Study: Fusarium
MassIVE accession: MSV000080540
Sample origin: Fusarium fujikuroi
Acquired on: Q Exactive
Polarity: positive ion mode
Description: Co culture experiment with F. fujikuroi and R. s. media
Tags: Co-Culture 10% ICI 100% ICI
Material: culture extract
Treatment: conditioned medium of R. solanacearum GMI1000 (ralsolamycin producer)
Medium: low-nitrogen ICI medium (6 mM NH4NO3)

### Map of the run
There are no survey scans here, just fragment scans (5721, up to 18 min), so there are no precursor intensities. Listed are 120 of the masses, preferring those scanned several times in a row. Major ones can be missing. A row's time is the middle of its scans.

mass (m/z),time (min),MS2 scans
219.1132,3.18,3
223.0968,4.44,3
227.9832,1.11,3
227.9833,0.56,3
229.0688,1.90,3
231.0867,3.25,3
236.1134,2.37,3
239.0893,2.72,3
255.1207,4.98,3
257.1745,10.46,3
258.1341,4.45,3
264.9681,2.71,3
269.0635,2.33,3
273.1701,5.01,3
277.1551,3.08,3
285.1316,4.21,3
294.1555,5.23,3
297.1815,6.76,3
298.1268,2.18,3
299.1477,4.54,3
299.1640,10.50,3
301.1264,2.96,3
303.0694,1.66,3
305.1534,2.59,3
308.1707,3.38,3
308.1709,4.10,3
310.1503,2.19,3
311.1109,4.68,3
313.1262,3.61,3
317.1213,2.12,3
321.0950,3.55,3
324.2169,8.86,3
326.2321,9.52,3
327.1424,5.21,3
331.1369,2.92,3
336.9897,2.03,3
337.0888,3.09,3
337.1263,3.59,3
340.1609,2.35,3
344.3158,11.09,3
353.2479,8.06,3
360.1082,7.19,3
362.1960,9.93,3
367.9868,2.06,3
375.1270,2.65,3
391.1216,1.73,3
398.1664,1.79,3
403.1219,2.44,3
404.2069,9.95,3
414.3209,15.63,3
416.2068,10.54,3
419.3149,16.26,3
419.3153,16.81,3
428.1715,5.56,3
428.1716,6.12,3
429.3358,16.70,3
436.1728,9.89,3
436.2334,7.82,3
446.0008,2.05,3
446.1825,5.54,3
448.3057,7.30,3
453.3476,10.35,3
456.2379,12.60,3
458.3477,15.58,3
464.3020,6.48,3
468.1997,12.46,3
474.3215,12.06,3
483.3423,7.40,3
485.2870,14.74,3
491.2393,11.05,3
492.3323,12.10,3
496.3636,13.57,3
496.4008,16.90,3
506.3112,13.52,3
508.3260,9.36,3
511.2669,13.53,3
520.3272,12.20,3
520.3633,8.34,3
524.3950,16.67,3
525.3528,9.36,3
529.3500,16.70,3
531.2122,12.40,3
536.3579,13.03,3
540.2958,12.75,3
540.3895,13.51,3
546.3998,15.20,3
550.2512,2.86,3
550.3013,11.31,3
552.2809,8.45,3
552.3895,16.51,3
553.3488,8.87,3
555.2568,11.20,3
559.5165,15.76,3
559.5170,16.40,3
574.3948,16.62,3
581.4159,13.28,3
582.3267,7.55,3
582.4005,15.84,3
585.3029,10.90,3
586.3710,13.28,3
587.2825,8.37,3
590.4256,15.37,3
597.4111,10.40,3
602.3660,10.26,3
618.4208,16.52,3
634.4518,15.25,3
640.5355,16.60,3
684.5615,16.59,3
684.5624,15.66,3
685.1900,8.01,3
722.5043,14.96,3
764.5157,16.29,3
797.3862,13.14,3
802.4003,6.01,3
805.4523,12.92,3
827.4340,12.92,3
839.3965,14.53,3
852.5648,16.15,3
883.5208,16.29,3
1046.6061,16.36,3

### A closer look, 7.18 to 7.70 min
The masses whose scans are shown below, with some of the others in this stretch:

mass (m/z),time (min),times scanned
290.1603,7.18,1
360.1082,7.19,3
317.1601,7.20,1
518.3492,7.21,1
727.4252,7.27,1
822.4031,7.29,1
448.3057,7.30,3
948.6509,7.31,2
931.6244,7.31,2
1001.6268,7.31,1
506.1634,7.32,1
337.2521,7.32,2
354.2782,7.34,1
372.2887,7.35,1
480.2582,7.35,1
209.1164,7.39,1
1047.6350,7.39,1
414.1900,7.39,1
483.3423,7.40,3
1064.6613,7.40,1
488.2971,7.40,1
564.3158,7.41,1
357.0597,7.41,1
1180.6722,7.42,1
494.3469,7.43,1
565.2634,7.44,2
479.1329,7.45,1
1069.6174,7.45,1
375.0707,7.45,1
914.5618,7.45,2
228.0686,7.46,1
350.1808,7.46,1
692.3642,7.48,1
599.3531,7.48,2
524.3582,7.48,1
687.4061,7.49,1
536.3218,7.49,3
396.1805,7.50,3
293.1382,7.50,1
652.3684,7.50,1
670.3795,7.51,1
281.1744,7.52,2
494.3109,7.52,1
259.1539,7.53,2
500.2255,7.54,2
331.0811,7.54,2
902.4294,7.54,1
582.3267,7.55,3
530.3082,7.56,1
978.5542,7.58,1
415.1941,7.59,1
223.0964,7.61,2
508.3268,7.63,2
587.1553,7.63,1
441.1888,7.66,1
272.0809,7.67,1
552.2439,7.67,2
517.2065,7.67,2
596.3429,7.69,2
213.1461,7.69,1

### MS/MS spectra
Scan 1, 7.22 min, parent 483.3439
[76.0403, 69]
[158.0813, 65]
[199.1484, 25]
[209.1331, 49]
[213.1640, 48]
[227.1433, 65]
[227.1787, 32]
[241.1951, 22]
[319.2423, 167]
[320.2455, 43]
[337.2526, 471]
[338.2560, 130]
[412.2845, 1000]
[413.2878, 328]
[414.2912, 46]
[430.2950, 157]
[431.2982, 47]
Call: [M+NH4]+ of C26H43NO6, probably glycocholic acid, CC(CCC(=O)NCC(=O)O)C1CCC2C3C(O)CC4CC(O)CCC4(C)C3CC(O)C12C. (p = 0.71). Likely class: Steroids and steroid derivatives.
Candidates for C26H43NO6 [M+NH4]+, with the chance of each: glycocholic acid, CC(CCC(=O)NCC(=O)O)C1CCC2C3C(O)CC4CC(O)CCC4(C)C3CC(O)C12C 71%; glycohyocholic acid, CC(CCC(=O)NCC(=O)O)C1CCC2C3C(O)C(O)C4CC(O)CCC4(C)C3CCC12C 6%; CC(CCC(=O)NCC(=O)O)C1CCC2C3(O)CCC4CC(O)CCC4(C)C3CC(O)C12C 3%; none of these 20%

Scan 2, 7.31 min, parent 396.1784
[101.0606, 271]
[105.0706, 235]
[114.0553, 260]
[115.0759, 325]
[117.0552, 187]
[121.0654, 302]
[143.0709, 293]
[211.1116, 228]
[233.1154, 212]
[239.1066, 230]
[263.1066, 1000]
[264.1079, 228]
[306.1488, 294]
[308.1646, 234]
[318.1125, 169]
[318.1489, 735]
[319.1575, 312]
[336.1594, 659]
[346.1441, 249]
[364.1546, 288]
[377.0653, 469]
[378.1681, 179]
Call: Ion formula C23H26NO5+; adduct and structure open. (p = 1.00)

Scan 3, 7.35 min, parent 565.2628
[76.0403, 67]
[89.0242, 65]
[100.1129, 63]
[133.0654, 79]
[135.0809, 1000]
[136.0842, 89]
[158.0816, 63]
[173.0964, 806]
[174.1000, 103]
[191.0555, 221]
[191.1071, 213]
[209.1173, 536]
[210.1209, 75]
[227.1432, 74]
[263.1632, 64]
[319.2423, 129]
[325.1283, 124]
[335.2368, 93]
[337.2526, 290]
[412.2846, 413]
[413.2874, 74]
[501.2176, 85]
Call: Ion C29H41O11+, likely [M+H]+ of C29H40O11; structure open. (p = 0.94) Likely class: Benzene and substituted derivatives.

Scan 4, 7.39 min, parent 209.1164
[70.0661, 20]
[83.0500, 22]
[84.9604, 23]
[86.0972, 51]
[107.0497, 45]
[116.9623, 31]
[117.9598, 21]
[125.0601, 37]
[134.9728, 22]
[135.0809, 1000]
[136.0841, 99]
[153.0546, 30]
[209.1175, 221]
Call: Ion formula C12H17O3+; adduct and structure open. This scan alone may not settle the call. (p = 0.94)

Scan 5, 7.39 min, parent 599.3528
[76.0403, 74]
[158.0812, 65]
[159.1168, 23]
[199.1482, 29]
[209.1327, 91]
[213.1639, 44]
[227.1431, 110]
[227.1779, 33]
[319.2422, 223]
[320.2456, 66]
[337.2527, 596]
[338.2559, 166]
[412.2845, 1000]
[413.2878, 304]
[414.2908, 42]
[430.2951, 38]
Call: Ion C30H51N2O10+, likely [M+NH4]+ of C30H47NO10; structure open. This ion alone may not settle the call. (p = 0.71)

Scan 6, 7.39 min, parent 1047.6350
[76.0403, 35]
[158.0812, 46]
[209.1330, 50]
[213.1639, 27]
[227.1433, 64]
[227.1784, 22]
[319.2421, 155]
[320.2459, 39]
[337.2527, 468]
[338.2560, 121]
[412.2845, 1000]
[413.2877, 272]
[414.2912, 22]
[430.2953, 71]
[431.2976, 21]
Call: Ion formula probably C56H91N2O16+. (p = 0.72).
Candidates for C28H45NO8 [2M+H]+, with the chance of each: CC(CCC(=O)NCC(=O)O)C1CCC2C3C(O)CC4CC(OC(=O)CO)CCC4(C)C3CC(O)C12C (in silico) 16%; none of these 84%

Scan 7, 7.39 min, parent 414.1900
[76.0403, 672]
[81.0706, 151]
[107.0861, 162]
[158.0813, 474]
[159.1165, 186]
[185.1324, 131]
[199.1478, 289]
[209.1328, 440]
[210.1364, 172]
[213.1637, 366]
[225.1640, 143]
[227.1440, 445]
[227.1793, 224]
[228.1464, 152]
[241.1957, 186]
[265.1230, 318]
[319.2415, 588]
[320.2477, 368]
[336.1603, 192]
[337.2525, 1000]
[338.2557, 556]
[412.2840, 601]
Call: Ion formula probably C23H28NO6+. This scan alone may not settle the call. (p = 0.77)

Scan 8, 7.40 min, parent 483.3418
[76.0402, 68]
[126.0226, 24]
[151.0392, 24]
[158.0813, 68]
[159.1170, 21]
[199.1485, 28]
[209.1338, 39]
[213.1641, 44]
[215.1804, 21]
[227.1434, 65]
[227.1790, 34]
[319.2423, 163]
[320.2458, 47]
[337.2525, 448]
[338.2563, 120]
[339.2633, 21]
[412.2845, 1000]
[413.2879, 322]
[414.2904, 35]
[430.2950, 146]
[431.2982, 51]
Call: [M+NH4]+ of C26H43NO6, probably glycocholic acid, CC(CCC(=O)NCC(=O)O)C1CCC2C3C(O)CC4CC(O)CCC4(C)C3CC(O)C12C. (p = 0.70). Likely class: Steroids and steroid derivatives.
Candidates for C26H43NO6 [M+NH4]+, with the chance of each: glycocholic acid, CC(CCC(=O)NCC(=O)O)C1CCC2C3C(O)CC4CC(O)CCC4(C)C3CC(O)C12C 70%; glycohyocholic acid, CC(CCC(=O)NCC(=O)O)C1CCC2C3C(O)C(O)C4CC(O)CCC4(C)C3CCC12C 6%; CC(CCC(=O)NCC(=O)O)C1CCC2C3(O)CCC4CC(O)CCC4(C)C3CC(O)C12C 3%; none of these 21%

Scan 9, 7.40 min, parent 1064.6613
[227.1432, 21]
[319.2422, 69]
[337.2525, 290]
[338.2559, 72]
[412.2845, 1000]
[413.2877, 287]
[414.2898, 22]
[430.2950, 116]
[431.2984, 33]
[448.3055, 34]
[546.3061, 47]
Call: Ion formula probably C56H94N3O16+. This ion alone may not settle the call. (p = 0.69)

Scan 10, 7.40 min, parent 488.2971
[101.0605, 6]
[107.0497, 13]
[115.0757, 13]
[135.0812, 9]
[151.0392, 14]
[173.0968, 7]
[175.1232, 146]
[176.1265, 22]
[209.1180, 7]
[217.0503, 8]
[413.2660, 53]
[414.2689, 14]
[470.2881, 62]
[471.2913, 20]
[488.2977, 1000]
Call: Comes out with scan 1, and together they fit one molecule, C26H43NO6, as [M+NH4]+ there and [M+Na]+ here. So this ion is probably C26H43NNaO6+.

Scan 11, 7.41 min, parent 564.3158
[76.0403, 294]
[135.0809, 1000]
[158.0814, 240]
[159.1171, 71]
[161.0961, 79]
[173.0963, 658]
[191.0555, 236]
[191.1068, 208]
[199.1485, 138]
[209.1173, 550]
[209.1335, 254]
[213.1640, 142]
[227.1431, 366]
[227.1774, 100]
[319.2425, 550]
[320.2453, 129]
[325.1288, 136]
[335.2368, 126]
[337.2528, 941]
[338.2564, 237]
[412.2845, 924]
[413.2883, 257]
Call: Ion C30H46NO9+, likely [M+H]+ of C30H45NO9; structure open. This scan alone may not settle the call. (p = 0.72)

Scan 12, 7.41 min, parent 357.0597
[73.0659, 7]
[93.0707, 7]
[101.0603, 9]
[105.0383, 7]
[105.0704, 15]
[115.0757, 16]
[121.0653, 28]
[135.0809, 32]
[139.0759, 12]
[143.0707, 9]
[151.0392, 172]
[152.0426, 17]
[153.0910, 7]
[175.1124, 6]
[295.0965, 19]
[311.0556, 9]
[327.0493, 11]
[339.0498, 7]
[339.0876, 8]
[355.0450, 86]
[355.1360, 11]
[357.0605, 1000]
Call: Ion formula probably C18H13O8+. (p = 0.79)

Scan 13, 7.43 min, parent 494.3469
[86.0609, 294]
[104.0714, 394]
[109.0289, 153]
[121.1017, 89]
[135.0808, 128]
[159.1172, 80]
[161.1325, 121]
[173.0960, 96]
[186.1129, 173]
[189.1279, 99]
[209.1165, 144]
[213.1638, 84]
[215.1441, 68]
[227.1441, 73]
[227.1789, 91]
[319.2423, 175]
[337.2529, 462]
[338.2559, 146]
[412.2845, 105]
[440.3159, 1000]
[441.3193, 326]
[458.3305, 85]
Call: Ion C28H48NO6+, likely [M+H]+ of C28H47NO6; structure open. (p = 0.98) Likely class: Steroids and steroid derivatives.

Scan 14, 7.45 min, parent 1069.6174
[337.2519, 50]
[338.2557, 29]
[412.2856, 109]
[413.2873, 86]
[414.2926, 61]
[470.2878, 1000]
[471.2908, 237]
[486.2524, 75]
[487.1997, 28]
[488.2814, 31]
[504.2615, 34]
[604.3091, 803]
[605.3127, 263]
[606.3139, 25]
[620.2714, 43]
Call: Ion formula probably C56H90N2NaO16+. This ion alone may not settle the call. (p = 0.70)

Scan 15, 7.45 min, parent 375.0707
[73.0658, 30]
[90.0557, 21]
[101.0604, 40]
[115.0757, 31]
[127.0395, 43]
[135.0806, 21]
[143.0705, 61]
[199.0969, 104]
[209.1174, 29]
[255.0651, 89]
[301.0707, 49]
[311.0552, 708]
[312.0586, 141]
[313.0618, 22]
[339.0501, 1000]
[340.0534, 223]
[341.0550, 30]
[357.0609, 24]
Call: Ion C18H15O9+, likely [M+H]+ of C18H14O9; structure open. (p = 0.99)

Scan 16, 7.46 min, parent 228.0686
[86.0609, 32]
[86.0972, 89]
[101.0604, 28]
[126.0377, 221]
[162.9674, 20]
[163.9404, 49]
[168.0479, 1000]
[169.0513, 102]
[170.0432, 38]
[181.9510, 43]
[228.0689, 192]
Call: Ion C10H14NO3S+, likely [M+H]+ of C10H13NO3S; structure open. (p = 0.92)

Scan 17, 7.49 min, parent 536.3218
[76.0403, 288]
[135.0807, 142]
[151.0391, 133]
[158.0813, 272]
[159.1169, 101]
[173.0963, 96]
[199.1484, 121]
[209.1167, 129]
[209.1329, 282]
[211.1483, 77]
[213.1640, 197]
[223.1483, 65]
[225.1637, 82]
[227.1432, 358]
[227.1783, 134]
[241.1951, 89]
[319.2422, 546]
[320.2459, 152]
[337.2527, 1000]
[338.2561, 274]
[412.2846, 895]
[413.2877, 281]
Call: By mass alone: 159.1169 C12H15+, 135.0807 C9H11O+, 76.0403 C2H6NO2+. No formula scored well. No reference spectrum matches.

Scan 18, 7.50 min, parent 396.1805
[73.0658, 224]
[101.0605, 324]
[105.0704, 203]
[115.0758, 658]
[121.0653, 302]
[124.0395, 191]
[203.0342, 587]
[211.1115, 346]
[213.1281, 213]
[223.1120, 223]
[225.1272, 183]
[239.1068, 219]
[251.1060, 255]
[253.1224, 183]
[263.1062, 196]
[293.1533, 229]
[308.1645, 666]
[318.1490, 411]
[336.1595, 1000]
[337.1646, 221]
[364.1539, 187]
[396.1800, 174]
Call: Likely calcium adduct ion: CaC16H35NO5Cl+. (p = 0.67)

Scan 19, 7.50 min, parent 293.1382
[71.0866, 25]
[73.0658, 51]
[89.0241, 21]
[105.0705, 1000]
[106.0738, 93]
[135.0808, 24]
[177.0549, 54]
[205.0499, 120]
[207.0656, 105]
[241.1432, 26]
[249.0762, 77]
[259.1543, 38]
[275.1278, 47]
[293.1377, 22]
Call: Ion C16H21O5+, likely [M+H]+ of C16H20O5; structure open. (p = 0.84)

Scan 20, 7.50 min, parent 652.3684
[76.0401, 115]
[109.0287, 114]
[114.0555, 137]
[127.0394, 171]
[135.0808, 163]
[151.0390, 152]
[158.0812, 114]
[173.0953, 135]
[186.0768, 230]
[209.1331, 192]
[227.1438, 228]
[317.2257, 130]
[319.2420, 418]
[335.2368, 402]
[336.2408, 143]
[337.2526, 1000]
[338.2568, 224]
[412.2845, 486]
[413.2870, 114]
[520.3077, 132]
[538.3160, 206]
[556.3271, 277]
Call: Ion formula probably C34H54NO11+. (p = 0.88)

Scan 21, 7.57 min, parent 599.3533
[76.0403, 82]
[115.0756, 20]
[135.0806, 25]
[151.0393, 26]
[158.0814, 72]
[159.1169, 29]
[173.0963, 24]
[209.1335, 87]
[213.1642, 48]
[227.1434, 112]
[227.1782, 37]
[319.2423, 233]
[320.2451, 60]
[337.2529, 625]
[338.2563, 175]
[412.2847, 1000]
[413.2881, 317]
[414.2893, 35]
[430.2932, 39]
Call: Ion formula probably C30H51N2O10+. This ion alone may not settle the call. (p = 0.50)

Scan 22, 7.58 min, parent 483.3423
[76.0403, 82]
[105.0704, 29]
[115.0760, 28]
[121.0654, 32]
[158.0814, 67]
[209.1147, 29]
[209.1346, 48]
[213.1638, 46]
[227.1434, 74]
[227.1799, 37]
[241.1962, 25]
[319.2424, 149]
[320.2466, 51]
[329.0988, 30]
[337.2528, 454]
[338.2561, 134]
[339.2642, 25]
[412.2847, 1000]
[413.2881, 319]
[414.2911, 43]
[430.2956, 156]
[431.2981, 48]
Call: Tentatively glycocholic acid, CC(CCC(=O)NCC(=O)O)C1CCC2C3C(O)CC4CC(O)CCC4(C)C3CC(O)C12C (C26H43NO6, [M+NH4]+). (p = 0.70). Likely class: Steroids and steroid derivatives.
Candidates for C26H43NO6 [M+NH4]+, with the chance of each: glycocholic acid, CC(CCC(=O)NCC(=O)O)C1CCC2C3C(O)CC4CC(O)CCC4(C)C3CC(O)C12C 70%; glycohyocholic acid, CC(CCC(=O)NCC(=O)O)C1CCC2C3C(O)C(O)C4CC(O)CCC4(C)C3CCC12C 6%; CC(CCC(=O)NCC(=O)O)C1CCC2C3(O)CCC4CC(O)CCC4(C)C3CC(O)C12C 3%; none of these 21%

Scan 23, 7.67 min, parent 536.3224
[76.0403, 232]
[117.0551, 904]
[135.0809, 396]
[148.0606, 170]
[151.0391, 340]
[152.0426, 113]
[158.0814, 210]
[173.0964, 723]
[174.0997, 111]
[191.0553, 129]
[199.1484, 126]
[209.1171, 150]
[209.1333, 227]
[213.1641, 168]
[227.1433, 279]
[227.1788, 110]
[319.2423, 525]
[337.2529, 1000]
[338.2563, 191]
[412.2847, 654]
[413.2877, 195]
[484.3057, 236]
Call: Ion formula probably C29H46NO8+. (p = 0.51)

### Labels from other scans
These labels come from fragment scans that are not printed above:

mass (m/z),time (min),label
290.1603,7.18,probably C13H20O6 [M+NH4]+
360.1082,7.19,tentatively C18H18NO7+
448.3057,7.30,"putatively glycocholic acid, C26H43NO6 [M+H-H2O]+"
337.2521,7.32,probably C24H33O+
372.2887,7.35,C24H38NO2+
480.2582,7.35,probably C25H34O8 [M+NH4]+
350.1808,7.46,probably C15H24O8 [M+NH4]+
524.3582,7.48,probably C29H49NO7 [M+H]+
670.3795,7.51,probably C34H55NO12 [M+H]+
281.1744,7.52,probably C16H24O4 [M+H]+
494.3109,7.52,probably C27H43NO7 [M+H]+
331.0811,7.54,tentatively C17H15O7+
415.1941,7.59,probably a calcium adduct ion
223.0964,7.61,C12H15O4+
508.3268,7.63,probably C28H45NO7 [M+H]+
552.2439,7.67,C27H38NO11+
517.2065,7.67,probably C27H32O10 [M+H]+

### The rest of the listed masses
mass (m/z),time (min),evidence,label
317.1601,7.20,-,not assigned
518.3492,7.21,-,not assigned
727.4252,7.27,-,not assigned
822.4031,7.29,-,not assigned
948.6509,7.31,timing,probably [2M+NH4]+ of the molecule that gives 448.3057 (putatively glycocholic acid)
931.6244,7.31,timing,probably [2M+H]+ of the molecule that gives 448.3057 (putatively glycocholic acid)
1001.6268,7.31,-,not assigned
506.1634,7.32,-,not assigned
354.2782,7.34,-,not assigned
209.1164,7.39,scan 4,probably C12H17O3+
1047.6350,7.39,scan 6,tentatively C56H91N2O16+
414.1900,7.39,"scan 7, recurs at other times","tentatively C23H28NO6+ (perhaps background, or a peak's tail)"
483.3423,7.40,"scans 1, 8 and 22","likely glycocholic acid, C26H43NO6 [M+NH4]+"
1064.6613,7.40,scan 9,tentatively C56H94N3O16+
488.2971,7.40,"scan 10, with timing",probably [M+Na]+ of the molecule that gives 483.3423 (likely glycocholic acid)
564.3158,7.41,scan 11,probably C30H45NO9 [M+H]+
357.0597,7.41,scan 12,tentatively C18H13O8+
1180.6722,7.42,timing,probably [2M+NH4]+ of the molecule that gives 599.3531 (C30H47NO10)
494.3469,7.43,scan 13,probably C28H47NO6 [M+H]+
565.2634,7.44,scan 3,probably C29H40O11 [M+H]+
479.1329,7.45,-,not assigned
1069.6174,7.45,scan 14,tentatively C56H90N2NaO16+
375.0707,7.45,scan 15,probably C18H14O9 [M+H]+
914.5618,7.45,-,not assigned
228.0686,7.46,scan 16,probably C10H13NO3S [M+H]+
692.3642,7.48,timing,probably [M+Na]+ of the molecule that gives 670.3795 (C34H55NO12)
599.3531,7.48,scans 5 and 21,probably C30H47NO10 [M+NH4]+
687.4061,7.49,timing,probably [M+NH4]+ of the molecule that gives 670.3795 (C34H55NO12)
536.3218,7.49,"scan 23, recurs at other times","tentatively C29H46NO8+ (perhaps background, or a peak's tail)"
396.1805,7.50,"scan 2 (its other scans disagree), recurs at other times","C23H26NO5+ (perhaps background, or a peak's tail)"
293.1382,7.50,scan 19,probably C16H20O5 [M+H]+
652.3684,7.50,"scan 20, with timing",probably [M+H-H2O]+ of the molecule that gives 670.3795 (C34H55NO12)
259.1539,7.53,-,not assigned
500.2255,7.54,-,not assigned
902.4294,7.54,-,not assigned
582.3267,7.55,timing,probably [M+H]+ of the molecule that gives 599.3531 (C30H47NO10)
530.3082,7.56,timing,probably [M+Na]+ of the molecule that gives 508.3268 (C28H45NO7)
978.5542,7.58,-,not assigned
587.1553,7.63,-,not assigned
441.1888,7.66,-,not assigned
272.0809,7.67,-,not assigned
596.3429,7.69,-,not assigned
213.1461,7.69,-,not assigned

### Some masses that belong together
- At 7.30 min, 3 masses probably come from one molecule, putatively glycocholic acid (C26H43NO6): 448.3057 [M+H-H2O]+, 931.6244 [2M+H]+ and 948.6509 [2M+NH4]+.
- At 7.40 min, 2 masses probably come from one molecule, likely glycocholic acid (C26H43NO6): 483.3423 [M+NH4]+ and 488.2971 [M+Na]+.
- At 7.48 min, 3 masses probably come from one molecule, C30H47NO10: 599.3531 [M+NH4]+, 582.3267 [M+H]+ and 1180.6722 [2M+NH4]+.
- At 7.51 min, 4 masses probably come from one molecule, C34H55NO12: 670.3795 [M+H]+, 692.3642 [M+Na]+, 687.4061 [M+NH4]+ and 652.3684 [M+H-H2O]+.
- At 7.63 min, 2 masses probably come from one molecule, C28H45NO7: 508.3268 [M+H]+ and 530.3082 [M+Na]+.